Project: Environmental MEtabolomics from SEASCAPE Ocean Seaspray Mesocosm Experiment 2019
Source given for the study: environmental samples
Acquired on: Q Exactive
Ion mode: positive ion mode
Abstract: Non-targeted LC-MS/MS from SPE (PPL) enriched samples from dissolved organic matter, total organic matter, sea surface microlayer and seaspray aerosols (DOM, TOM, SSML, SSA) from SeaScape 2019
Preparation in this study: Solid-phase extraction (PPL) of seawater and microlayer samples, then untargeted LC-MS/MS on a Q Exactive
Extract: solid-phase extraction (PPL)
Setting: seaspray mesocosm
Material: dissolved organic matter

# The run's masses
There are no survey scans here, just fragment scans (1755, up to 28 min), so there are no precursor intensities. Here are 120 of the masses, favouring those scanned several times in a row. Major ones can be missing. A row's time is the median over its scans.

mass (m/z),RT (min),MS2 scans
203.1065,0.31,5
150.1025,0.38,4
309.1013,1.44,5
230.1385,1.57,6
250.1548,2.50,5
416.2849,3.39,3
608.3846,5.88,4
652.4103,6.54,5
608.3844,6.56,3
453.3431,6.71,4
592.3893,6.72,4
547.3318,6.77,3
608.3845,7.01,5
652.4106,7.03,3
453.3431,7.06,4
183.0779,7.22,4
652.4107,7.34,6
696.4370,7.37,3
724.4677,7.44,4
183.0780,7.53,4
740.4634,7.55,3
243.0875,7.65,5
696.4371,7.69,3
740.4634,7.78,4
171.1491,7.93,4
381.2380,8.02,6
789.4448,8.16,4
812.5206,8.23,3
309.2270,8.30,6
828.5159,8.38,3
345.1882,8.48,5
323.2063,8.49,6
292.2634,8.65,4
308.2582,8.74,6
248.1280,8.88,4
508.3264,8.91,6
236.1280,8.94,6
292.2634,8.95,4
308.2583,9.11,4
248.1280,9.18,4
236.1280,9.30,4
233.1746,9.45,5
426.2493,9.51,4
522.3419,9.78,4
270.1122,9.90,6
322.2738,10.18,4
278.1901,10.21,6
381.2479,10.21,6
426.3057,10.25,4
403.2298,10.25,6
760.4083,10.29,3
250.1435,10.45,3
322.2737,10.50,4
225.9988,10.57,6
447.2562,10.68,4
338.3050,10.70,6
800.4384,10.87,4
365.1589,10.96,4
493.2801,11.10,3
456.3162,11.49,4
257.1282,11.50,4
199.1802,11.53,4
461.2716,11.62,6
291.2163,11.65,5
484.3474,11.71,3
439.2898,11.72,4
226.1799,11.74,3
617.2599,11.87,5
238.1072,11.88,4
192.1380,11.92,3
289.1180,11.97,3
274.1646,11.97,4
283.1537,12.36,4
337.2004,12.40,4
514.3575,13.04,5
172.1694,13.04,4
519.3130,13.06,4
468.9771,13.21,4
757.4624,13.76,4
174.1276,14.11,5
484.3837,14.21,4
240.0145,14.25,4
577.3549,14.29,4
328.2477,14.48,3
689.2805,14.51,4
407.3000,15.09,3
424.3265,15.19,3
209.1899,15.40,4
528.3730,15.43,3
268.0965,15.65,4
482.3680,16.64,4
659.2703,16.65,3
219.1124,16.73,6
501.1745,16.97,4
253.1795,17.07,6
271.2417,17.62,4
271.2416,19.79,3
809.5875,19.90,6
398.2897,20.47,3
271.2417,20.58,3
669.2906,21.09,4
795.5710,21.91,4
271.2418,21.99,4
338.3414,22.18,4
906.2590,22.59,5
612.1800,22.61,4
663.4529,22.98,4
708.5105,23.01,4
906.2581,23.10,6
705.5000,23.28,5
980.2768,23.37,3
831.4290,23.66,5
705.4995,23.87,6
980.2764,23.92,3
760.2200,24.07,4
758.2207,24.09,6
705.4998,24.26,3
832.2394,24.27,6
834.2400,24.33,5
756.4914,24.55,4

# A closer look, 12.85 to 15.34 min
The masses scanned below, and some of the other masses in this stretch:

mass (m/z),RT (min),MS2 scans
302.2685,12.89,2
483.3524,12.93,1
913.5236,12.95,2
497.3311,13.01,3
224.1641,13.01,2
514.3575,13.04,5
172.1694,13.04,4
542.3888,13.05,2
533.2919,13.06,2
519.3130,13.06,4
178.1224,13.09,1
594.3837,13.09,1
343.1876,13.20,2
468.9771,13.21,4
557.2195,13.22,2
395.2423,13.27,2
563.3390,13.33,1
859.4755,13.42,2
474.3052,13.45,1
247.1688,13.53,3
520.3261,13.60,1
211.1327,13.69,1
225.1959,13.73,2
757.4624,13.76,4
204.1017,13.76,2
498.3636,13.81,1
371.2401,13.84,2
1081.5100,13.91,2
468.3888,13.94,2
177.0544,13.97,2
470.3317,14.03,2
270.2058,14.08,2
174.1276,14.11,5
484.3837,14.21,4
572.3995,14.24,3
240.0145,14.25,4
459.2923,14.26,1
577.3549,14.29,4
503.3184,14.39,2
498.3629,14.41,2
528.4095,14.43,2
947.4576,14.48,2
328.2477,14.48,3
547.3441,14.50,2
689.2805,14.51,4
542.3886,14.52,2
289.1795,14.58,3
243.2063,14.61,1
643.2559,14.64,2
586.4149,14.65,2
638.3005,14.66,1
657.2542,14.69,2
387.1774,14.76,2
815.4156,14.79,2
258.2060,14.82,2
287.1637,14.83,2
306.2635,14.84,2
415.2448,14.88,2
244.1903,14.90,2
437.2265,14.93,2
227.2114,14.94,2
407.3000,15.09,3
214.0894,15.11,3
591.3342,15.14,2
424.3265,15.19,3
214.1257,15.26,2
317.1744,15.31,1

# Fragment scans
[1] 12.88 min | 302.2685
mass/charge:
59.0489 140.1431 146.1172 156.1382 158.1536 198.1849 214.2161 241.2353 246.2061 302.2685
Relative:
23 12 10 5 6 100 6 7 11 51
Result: Ion formula C17H36NO3+; adduct and structure open.
Fragment ions:
- 302.2685 precursor
- 246.2061 C13H28NO3+ loss of C4H8
- 214.2161 C13H28NO+ loss of C4H8O2
- 198.1849 C12H24NO+
- 158.1536 C9H20NO+
- 156.1382 C9H18NO+
- 146.1172 C7H16NO2+
- 140.1431 C9H18N+
- 59.0489 C3H7O+

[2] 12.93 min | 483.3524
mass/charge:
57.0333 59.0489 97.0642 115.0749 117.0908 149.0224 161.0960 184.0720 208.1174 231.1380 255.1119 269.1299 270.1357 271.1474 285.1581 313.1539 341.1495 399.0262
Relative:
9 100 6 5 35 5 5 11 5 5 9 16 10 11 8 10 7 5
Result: Tentatively PPG (8), CC(O)COC(C)COC(C)COC(C)COC(C)COC(C)COC(C)COC(C)CO (C24H50O9, [M+H]+). Class: Organooxygen compounds.
Candidates for C24H50O9 [M+H]+, with the chance of each:
- PPG (8), CC(O)COC(C)COC(C)COC(C)COC(C)COC(C)COC(C)COC(C)CO (57%)
- CC(O)COC(C)COC(C)COC(C)COCC(C)OCC(C)OCC(C)OCC(C)O (4%)
- none of these (39%)
Fragment ions:
- 231.1380 C15H19O2+
- 161.0960 C11H13O+
- 149.0224 C8H5O3+
- 117.0908 C6H13O2+
- 115.0749 C6H11O2+
- 97.0642 C6H9O+
- 59.0489 C3H7O+
- 57.0333 C3H5O+

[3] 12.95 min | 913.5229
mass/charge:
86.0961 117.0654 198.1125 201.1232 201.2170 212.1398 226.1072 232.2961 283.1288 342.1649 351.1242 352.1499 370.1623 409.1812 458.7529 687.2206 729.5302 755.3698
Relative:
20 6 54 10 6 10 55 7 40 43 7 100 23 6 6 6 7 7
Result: Low-mass fragments fit 117.0654 C4H9N2O2+, 86.0961 C5H12N+. Possible markers: 86.0961 (leucine or isoleucine immonium).

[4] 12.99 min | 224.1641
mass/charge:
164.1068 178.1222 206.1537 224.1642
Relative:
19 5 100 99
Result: Likely formula C13H21NO2 ([M+H]+, ion C13H22NO2+).
Fragment ions:
- 224.1642 precursor
- 206.1537 C13H20NO+ loss of H2O
- 178.1222 C11H16NO+ loss of C2H6O
- 164.1068 C10H14NO+ loss of C3H8O

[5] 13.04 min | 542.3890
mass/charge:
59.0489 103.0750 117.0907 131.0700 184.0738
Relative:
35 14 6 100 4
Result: Likely formula C26H52O10 ([M+NH4]+, ion C26H56NO10+).
Fragment ions:
- 131.0700 C6H11O3+
- 117.0907 C6H13O2+
- 103.0750 C5H11O2+
- 59.0489 C3H7O+

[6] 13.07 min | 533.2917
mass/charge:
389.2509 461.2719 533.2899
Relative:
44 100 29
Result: Likely formula C24H46O11 ([M+Na]+, ion C24H46NaO11+).
Fragment ions:
- 533.2899 precursor
- 461.2719 C21H42NaO9+ loss of C3H4O2
- 389.2509 C18H38NaO7+

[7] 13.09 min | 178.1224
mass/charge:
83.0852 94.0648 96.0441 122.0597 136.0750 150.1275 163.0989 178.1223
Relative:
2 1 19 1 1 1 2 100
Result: Ion formula C11H16NO+; adduct and structure open.
Fragment ions:
- 178.1223 precursor
- 163.0989 C10H13NO+•
- 150.1275 C10H16N+ loss of CO
- 136.0750 C8H10NO+ loss of C3H6
- 122.0597 C7H8NO+ loss of C4H8
- 96.0441 C5H6NO+ loss of C6H10
- 94.0648 C6H8N+ loss of C5H8O
- 83.0852 C6H11+ loss of C5H5NO

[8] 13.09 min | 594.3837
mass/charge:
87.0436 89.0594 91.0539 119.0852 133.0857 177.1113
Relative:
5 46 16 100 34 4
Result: Tentative formulas, best first: C29H56NO11+ 0.70. Assuming C29H56NO11+: peaks explained: 177.1113 C8H17O4+, 133.0857 C6H13O3+, 119.0852 C9H11+, 91.0539 C7H7+, 89.0594 C4H9O2+, 87.0436 C4H7O2+.

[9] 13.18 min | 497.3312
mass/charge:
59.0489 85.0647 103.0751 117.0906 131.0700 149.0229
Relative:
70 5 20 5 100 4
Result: Ion formula C24H49O10+; adduct and structure open.
Fragment ions:
- 149.0229 C8H5O3+
- 131.0700 C6H11O3+
- 117.0906 C6H13O2+
- 103.0751 C5H11O2+
- 85.0647 C5H9O+
- 59.0489 C3H7O+

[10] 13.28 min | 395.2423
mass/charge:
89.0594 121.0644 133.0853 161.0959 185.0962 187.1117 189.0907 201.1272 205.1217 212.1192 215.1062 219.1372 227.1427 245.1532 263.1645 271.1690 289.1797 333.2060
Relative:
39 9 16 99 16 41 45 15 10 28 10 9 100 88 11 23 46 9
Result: Ion formula probably C22H35O6+.
Fragment ions:
- 333.2060 C20H29O4+ loss of C2H6O2
- 289.1797 C18H25O3+
- 263.1645 C16H23O3+
- 245.1532 C16H21O2+
- 219.1372 C14H19O2+
- 215.1062 C14H15O2+
- 212.1192 C15H16O+•
- 205.1217 C13H17O2+
- 201.1272 C14H17O+
- 189.0907 C12H13O2+
- 187.1117 C13H15O+
- 185.0962 C13H13O+
- 161.0959 C11H13O+
- 121.0644 C8H9O+

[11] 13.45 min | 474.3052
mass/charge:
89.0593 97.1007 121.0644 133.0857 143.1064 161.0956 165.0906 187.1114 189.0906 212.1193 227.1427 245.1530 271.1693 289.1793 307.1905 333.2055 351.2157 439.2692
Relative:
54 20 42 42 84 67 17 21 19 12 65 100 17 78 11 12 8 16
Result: Likely formula C24H40O8 ([M+NH4]+, ion C24H44NO8+).
Fragment ions:
- 439.2692 C24H39O7+ loss of H2O + NH3
- 245.1530 C16H21O2+
- 227.1427 C16H19O+
- 212.1193 C15H16O+•
- 189.0906 C12H13O2+
- 187.1114 C13H15O+
- 165.0906 C10H13O2+
- 161.0956 C11H13O+
- 143.1064 C8H15O2+
- 133.0857 C6H13O3+
- 121.0644 C8H9O+
- 97.1007 C7H13+
- 89.0593 C4H9O2+

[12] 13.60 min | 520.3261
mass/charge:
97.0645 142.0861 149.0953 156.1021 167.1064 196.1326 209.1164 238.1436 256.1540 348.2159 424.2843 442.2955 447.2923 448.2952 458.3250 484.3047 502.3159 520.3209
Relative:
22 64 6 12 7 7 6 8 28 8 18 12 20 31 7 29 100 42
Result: Ion formula C29H46NO7+; adduct and structure open.
Fragment ions:
- 520.3209 precursor
- 502.3159 C29H44NO6+ loss of H2O
- 484.3047 C29H42NO5+ loss of 2 H2O
- 458.3250 C28H44NO4+ loss of CH2O3
- 442.2955 C27H40NO4+ loss of C2H6O3
- 424.2843 C27H38NO3+
- 348.2159 C20H30NO4+
- 256.1540 C13H22NO4+
- 238.1436 C13H20NO3+
- 209.1164 C12H17O3+
- 196.1326 C11H18NO2+
- 167.1064 C10H15O2+
- 156.1021 C8H14NO2+
- 149.0953 C10H13O+
- 142.0861 C7H12NO2+
- 97.0645 C6H9O+

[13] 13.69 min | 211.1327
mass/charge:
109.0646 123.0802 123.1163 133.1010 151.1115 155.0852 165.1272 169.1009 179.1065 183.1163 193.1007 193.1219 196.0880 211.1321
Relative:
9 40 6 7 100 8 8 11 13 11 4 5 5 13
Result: Ion formula C12H19O3+; adduct and structure open.
Fragment ions:
- 211.1321 precursor
- 193.1219 C12H17O2+ loss of H2O
- 179.1065 C11H15O2+ loss of CH4O
- 165.1272 C11H17O+ loss of CH2O2
- 151.1115 C10H15O+ loss of C2H4O2
- 133.1010 C10H13+ loss of C2H6O3
- 123.1163 C9H15+ loss of C3H4O3
- 123.0802 C8H11O+ loss of C4H8O2
- 109.0646 C7H9O+

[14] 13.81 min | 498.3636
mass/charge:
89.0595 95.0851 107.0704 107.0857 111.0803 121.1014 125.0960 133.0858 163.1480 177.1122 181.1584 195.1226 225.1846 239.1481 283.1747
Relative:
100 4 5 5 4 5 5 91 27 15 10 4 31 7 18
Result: Likely formula C24H48O9 ([M+NH4]+, ion C24H52NO9+).
Fragment ions:
- 283.1747 C12H27O7+
- 239.1481 C10H23O6+
- 225.1846 C14H25O2+
- 195.1226 C8H19O5+
- 181.1584 C12H21O+
- 177.1122 C8H17O4+
- 163.1480 C12H19+
- 133.0858 C6H13O3+
- 125.0960 C8H13O+
- 121.1014 C9H13+
- 111.0803 C7H11O+
- 107.0857 C8H11+
- 107.0704 C4H11O3+
- 95.0851 C7H11+
- 89.0595 C4H9O2+

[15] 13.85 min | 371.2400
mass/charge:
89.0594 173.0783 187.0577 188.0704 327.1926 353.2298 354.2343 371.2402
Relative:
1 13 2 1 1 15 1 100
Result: Likely formula C18H36O6 ([M+Na]+, ion C18H36NaO6+).
Fragment ions:
- 371.2402 precursor
- 353.2298 C18H34NaO5+ loss of H2O
- 187.0577 C6H12NaO5+
- 173.0783 C6H14NaO4+
- 89.0594 C4H9O2+

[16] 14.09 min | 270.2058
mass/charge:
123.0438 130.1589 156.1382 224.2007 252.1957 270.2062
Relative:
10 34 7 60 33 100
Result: Likely formula C15H27NO3 ([M+H]+, ion C15H28NO3+).
Fragment ions:
- 270.2062 precursor
- 252.1957 C15H26NO2+ loss of H2O
- 224.2007 C14H26NO+ loss of CH2O2
- 156.1382 C9H18NO+
- 130.1589 C8H20N+
- 123.0438 C7H7O2+

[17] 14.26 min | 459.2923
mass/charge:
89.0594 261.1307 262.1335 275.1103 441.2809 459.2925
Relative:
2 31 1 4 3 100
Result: Likely formula C22H44O8 ([M+Na]+, ion C22H44NaO8+).
Fragment ions:
- 459.2925 precursor
- 441.2809 C22H42NaO7+ loss of H2O
- 275.1103 C10H20NaO7+
- 261.1307 C10H22NaO6+
- 89.0594 C4H9O2+

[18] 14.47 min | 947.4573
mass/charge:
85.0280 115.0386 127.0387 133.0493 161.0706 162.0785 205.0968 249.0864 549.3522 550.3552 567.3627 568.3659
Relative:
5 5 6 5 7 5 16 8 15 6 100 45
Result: Low-mass fragments fit 127.0387 C6H7O3+, 115.0386 C5H7O3+.

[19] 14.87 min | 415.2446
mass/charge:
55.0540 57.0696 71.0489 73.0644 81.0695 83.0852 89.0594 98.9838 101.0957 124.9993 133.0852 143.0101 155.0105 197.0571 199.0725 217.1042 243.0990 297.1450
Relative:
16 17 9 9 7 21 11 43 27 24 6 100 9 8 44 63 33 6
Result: Likely formula C18H39O8P ([M+H]+, ion C18H40O8P+). Class: Organic phosphoric acids and derivatives.
Candidates for C18H39O8P [M+H]+, with the chance of each:
- bis(2-butoxyethyl) 2-(3-hydroxybutoxy)ethyl phosphate, CCCCOCCOP(=O)(OCCOCCCC)OCCOCCC(C)O (18%)
- bis(2-butoxyethyl) 2-(4-hydroxybutoxy)ethyl phosphate, CCCCOCCOP(=O)(OCCOCCCC)OCCOCCCCO (10%)
- bis(2-butoxyethyl) 2-(2-hydroxybutoxy)ethyl phosphate, CCCCOCCOP(=O)(OCCOCCCC)OCCOCC(O)CC (in silico) (5%)
- none of these (67%)
Fragment ions:
- 297.1450 C12H26O6P+
- 243.0990 C8H20O6P+
- 199.0725 C6H16O5P+
- 197.0571 C6H14O5P+
- 155.0105 C3H8O5P+
- 143.0101 C2H8O5P+
- 133.0852 C6H13O3+
- 124.9993 C2H6O4P+
- 101.0957 C6H13O+
- 98.9838 H4O4P+
- 89.0594 C4H9O2+
- 83.0852 C6H11+
- 81.0695 C6H9+
- 73.0644 C4H9O+
- 71.0489 C4H7O+
- 57.0696 C4H9+
- 55.0540 C4H7+

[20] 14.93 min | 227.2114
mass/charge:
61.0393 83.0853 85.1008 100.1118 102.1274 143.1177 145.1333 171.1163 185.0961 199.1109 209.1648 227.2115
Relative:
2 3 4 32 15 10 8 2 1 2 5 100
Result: Likely formula C13H26N2O ([M+H]+, ion C13H27N2O+).
Candidates for C13H26N2O [M+H]+, with the chance of each:
- 1-cyclohexyl-3-(3-methylpentan-2-yl)urea, CCC(C)C(C)NC(=O)NC1CCCCC1 (9%)
- 1-cyclohexyl-3-(3,3-dimethylbutan-2-yl)urea, CC(NC(=O)NC1CCCCC1)C(C)(C)C (6%)
- none of these (85%)
Fragment ions:
- 227.2115 precursor
- 145.1333 C7H17N2O+ loss of C6H10
- 143.1177 C7H15N2O+ loss of C6H12
- 102.1274 C6H16N+
- 100.1118 C6H14N+
- 85.1008 C6H13+
- 83.0853 C6H11+

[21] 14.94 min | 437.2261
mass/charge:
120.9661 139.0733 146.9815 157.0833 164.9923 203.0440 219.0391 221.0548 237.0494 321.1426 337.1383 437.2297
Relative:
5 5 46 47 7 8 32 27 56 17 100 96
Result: Comes out with scan 19, and the two masses fit one molecule, C18H39O8P, as [M+H]+ there and [M+Na]+ here. [M+Na]+ of C18H39O8P; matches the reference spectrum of CCCCOCCOP(=O)(OCCOCCCC)OCCOCCC(C)O.
Fragment ions:
- 437.2297 precursor
- 337.1383 C12H27NaO7P+
- 321.1426 C12H27NaO6P+
- 237.0494 C6H15NaO6P+
- 221.0548 C6H15NaO5P+
- 219.0391 C6H13NaO5P+
- 203.0440 C6H13NaO4P+
- 164.9923 C2H7NaO5P+
- 157.0833 C6H14NaO3+
- 146.9815 C2H5NaO4P+
- 139.0733 C6H12NaO2+

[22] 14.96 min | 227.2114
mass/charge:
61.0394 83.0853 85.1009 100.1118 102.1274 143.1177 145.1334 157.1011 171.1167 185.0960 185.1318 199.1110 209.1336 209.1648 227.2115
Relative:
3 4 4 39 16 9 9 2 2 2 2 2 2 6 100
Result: Likely formula C13H26N2O ([M+H]+, ion C13H27N2O+).
Candidates for C13H26N2O [M+H]+, with the chance of each:
- 1-cyclohexyl-3-(3-methylpentan-2-yl)urea, CCC(C)C(C)NC(=O)NC1CCCCC1 (9%)
- 1-cyclohexyl-3-(3,3-dimethylbutan-2-yl)urea, CC(NC(=O)NC1CCCCC1)C(C)(C)C (6%)
- none of these (85%)
Fragment ions:
- 227.2115 precursor
- 145.1334 C7H17N2O+ loss of C6H10
- 143.1177 C7H15N2O+ loss of C6H12
- 102.1274 C6H16N+
- 100.1118 C6H14N+
- 85.1009 C6H13+
- 83.0853 C6H11+

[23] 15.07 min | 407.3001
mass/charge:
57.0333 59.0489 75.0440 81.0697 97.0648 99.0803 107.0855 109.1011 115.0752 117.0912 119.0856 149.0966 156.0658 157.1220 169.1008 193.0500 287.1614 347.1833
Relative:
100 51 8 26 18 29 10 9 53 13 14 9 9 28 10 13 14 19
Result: Tentatively C=CCOCC(C)OCC(C)OCC(C)OCC(C)OCC(C)OCC(C)O (C21H42O7, [M+H]+). Class: Organooxygen compounds.
Candidates for C21H42O7 [M+H]+, with the chance of each:
- C=CCOCC(C)OCC(C)OCC(C)OCC(C)OCC(C)OCC(C)O (51%)
- none of these (49%)
Fragment ions:
- 169.1008 C13H13+
- 157.1220 C9H17O2+
- 149.0966 C10H13O+
- 119.0856 C9H11+
- 117.0912 C6H13O2+
- 115.0752 C6H11O2+
- 109.1011 C8H13+
- 107.0855 C8H11+
- 99.0803 C6H11O+
- 97.0648 C6H9O+
- 81.0697 C6H9+
- 75.0440 C3H7O2+
- 59.0489 C3H7O+
- 57.0333 C3H5O+

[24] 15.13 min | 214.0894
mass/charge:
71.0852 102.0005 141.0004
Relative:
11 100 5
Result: Likely formula C10H15NO2S ([M+H]+, ion C10H16NO2S+).
Fragment ions:
- 141.0004 C6H5O2S+ loss of C4H11N
- 102.0005 C3H4NOS+
- 71.0852 C5H11+

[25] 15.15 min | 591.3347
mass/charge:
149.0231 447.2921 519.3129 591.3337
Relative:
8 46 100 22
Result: Ion formula probably C27H52NaO12+.
Fragment ions:
- 591.3337 precursor
- 519.3129 C24H48NaO10+ loss of C3H4O2
- 447.2921 C21H44NaO8+
- 149.0231 C8H5O3+

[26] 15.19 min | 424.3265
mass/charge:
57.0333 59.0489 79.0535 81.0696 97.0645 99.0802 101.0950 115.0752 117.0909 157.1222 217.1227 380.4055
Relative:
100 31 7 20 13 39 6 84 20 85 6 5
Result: Tentatively C=CCOCC(C)OCC(C)OCC(C)OCC(C)OCC(C)OCC(C)O (C21H42O7, [M+NH4]+). Class: Organooxygen compounds.
Candidates for C21H42O7 [M+NH4]+, with the chance of each:
- C=CCOCC(C)OCC(C)OCC(C)OCC(C)OCC(C)OCC(C)O (62%)
- C=CCOC(C)COC(C)COC(C)COC(C)COC(C)COC(C)CO (in silico) (3%)
- none of these (35%)
Fragment ions:
- 217.1227 C14H17O2+
- 157.1222 C9H17O2+
- 117.0909 C6H13O2+
- 115.0752 C6H11O2+
- 101.0950 C6H13O+
- 99.0802 C6H11O+
- 97.0645 C6H9O+
- 81.0696 C6H9+
- 79.0535 C6H7+
- 59.0489 C3H7O+
- 57.0333 C3H5O+

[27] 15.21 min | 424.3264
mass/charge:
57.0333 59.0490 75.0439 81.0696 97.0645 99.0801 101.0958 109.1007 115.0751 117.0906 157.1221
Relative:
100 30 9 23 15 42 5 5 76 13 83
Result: Tentatively C=CCOCC(C)OCC(C)OCC(C)OCC(C)OCC(C)OCC(C)O (C21H42O7, [M+NH4]+). Class: Organooxygen compounds.
Candidates for C21H42O7 [M+NH4]+, with the chance of each:
- C=CCOCC(C)OCC(C)OCC(C)OCC(C)OCC(C)OCC(C)O (62%)
- C=CCOC(C)COC(C)COC(C)COC(C)COC(C)COC(C)CO (in silico) (3%)
- none of these (35%)
Fragment ions:
- 157.1221 C9H17O2+
- 117.0906 C6H13O2+
- 115.0751 C6H11O2+
- 109.1007 C8H13+
- 101.0958 C6H13O+
- 99.0801 C6H11O+
- 97.0645 C6H9O+
- 81.0696 C6H9+
- 75.0439 C3H7O2+
- 59.0490 C3H7O+
- 57.0333 C3H5O+

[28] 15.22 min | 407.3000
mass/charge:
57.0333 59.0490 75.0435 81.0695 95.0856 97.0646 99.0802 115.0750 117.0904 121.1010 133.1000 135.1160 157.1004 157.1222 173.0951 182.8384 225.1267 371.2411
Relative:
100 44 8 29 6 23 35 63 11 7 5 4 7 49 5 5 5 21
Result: Tentatively C=CCOCC(C)OCC(C)OCC(C)OCC(C)OCC(C)OCC(C)O (C21H42O7, [M+H]+). Class: Organooxygen compounds.
Candidates for C21H42O7 [M+H]+, with the chance of each:
- C=CCOCC(C)OCC(C)OCC(C)OCC(C)OCC(C)OCC(C)O (54%)
- none of these (46%)
Fragment ions:
- 173.0951 C12H13O+
- 157.1222 C9H17O2+
- 157.1004 C12H13+
- 135.1160 C10H15+
- 133.1000 C10H13+
- 121.1010 C9H13+
- 117.0904 C6H13O2+
- 115.0750 C6H11O2+
- 99.0802 C6H11O+
- 97.0646 C6H9O+
- 95.0856 C7H11+
- 81.0695 C6H9+
- 75.0435 C3H7O2+
- 59.0490 C3H7O+
- 57.0333 C3H5O+

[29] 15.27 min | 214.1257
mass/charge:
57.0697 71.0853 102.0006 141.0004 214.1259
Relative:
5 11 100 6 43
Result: C11H19NOS, seen as [M+H]+; assigned to Octhilinone, CCCCCCCCn1sccc1=O. Class: Heteroaromatic compounds.
Candidates for C11H19NOS [M+H]+, with the chance of each:
- Octhilinone, CCCCCCCCn1sccc1=O (91%)
- none of these (9%)
Fragment ions:
- 214.1259 precursor
- 102.0006 C3H4NOS+
- 71.0853 C5H11+ (*CCCCC)
- 57.0697 C4H9+ (*CCCC)

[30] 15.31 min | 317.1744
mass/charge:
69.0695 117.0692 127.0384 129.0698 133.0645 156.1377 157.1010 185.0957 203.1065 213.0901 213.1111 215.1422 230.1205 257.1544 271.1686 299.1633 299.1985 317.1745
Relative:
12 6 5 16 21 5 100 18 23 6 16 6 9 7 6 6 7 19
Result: Likely formula C19H24O4 ([M+H]+, ion C19H25O4+).
Fragment ions:
- 317.1745 precursor
- 299.1633 C19H23O3+ loss of H2O
- 271.1686 C18H23O2+ loss of CH2O2
- 215.1422 C15H19O+
- 213.1111 C11H17O4+
- 213.0901 C14H13O2+
- 203.1065 C13H15O2+
- 185.0957 C13H13O+
- 157.1010 C12H13+
- 133.0645 C9H9O+
- 129.0698 C10H9+
- 127.0384 C6H7O3+
- 117.0692 C9H9+
- 69.0695 C5H9+

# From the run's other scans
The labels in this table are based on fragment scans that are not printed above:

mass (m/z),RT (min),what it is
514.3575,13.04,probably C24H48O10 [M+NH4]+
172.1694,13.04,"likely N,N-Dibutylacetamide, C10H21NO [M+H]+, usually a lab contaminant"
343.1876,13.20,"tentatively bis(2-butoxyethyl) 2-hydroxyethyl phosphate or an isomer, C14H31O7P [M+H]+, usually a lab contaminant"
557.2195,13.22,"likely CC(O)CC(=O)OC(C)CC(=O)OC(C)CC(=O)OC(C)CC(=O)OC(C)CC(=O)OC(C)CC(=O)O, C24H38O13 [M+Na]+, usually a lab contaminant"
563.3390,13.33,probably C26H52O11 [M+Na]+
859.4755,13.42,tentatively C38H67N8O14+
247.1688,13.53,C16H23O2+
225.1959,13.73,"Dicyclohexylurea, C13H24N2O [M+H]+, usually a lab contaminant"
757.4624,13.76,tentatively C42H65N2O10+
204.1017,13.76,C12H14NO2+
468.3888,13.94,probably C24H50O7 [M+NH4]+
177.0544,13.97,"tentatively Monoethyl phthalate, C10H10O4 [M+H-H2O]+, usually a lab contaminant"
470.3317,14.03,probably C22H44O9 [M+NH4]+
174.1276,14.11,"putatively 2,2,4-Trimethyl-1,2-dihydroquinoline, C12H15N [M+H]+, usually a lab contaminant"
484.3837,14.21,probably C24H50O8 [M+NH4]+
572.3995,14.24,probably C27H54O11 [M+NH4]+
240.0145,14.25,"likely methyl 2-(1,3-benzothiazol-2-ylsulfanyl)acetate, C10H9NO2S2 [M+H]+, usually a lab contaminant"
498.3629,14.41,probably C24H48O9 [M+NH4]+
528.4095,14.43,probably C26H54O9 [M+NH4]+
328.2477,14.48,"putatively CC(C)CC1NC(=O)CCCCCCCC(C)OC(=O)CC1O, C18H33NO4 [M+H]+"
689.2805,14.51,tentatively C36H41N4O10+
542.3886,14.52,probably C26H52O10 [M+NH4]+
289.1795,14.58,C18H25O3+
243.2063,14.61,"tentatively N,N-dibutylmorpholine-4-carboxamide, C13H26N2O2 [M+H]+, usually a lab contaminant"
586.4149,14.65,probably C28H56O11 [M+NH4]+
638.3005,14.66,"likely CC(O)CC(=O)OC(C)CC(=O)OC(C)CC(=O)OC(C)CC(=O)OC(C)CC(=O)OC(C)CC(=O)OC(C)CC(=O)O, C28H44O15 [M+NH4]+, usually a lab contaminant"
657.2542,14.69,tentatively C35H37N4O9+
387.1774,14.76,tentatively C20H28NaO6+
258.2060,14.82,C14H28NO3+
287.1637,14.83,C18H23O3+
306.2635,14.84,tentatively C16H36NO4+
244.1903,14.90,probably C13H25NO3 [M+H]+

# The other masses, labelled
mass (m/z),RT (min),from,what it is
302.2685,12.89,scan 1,C17H36NO3+
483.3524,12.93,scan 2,"tentatively PPG (8), C24H50O9 [M+H]+, usually a lab contaminant"
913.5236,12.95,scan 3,unknown
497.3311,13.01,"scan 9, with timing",probably [M+H]+ of the molecule that gives 514.3575 (C24H48O10)
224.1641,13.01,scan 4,probably C13H21NO2 [M+H]+
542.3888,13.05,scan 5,probably C26H52O10 [M+NH4]+
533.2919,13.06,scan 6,probably C24H46O11 [M+Na]+
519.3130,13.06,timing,probably [M+Na]+ of the molecule that gives 514.3575 (C24H48O10)
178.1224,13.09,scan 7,C11H16NO+
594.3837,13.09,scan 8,unknown
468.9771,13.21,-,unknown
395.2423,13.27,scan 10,tentatively C22H35O6+
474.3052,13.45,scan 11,probably C24H40O8 [M+NH4]+
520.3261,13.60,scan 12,C29H46NO7+
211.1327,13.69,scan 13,C12H19O3+
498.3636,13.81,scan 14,probably C24H48O9 [M+NH4]+
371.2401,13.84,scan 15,probably C18H36O6 [M+Na]+
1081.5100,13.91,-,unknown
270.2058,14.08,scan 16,probably C15H27NO3 [M+H]+
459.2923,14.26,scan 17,probably C22H44O8 [M+Na]+
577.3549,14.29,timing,probably [M+Na]+ of the molecule that gives 572.3995 (C27H54O11)
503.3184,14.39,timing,probably [M+Na]+ of the molecule that gives 498.3629 (C24H48O9)
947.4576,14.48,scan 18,unknown
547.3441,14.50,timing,probably [M+Na]+ of the molecule that gives 542.3886 (C26H52O10)
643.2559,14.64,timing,"probably [M+Na]+ of the molecule that gives 638.3005 (C28H44O15), usually a lab contaminant"
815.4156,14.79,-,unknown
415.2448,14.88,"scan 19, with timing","probably [M+H]+ of the molecule that gives 437.2265 (putatively CCCCOCCOP(=O)(OCCOCCCC)OCCOCCC(C)O), usually a lab contaminant"
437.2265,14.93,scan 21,"putatively CCCCOCCOP(=O)(OCCOCCCC)OCCOCCC(C)O, C18H39O8P [M+Na]+, usually a lab contaminant"
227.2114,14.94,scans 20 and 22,probably C13H26N2O [M+H]+
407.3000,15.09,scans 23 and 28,"tentatively C=CCOCC(C)OCC(C)OCC(C)OCC(C)OCC(C)OCC(C)O, C21H42O7 [M+H]+, usually a lab contaminant"
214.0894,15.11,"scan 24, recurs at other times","probably C10H15NO2S [M+H]+ (perhaps background, or a peak's tail)"
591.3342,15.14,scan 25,tentatively C27H52NaO12+
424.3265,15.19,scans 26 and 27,"tentatively C=CCOCC(C)OCC(C)OCC(C)OCC(C)OCC(C)OCC(C)O, C21H42O7 [M+NH4]+, usually a lab contaminant"
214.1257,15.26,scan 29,"Octhilinone, C11H19NOS [M+H]+, usually a lab contaminant"
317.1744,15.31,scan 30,probably C19H24O4 [M+H]+

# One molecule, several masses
- At 13.04 min, 3 masses probably come from one molecule, C24H48O10: 514.3575 [M+NH4]+, 497.3311 [M+H]+ and 519.3130 [M+Na]+.
- At 14.24 min, 2 masses probably come from one molecule, C27H54O11: 572.3995 [M+NH4]+ and 577.3549 [M+Na]+.
- At 14.41 min, 2 masses probably come from one molecule, C24H48O9: 498.3629 [M+NH4]+ and 503.3184 [M+Na]+.
- At 14.52 min, 2 masses probably come from one molecule, C26H52O10: 542.3886 [M+NH4]+ and 547.3441 [M+Na]+.
- At 14.66 min, 2 masses probably come from one molecule, likely CC(O)CC(=O)OC(C)CC(=O)OC(C)CC(=O)OC(C)CC(=O)OC(C)CC(=O)OC(C)CC(=O)OC(C)CC(=O)O (C28H44O15), usually a lab contaminant: 638.3005 [M+NH4]+ and 643.2559 [M+Na]+.
- At 14.93 min, 2 masses probably come from one molecule, putatively CCCCOCCOP(=O)(OCCOCCCC)OCCOCCC(C)O (C18H39O8P), usually a lab contaminant: 437.2265 [M+Na]+ and 415.2448 [M+H]+.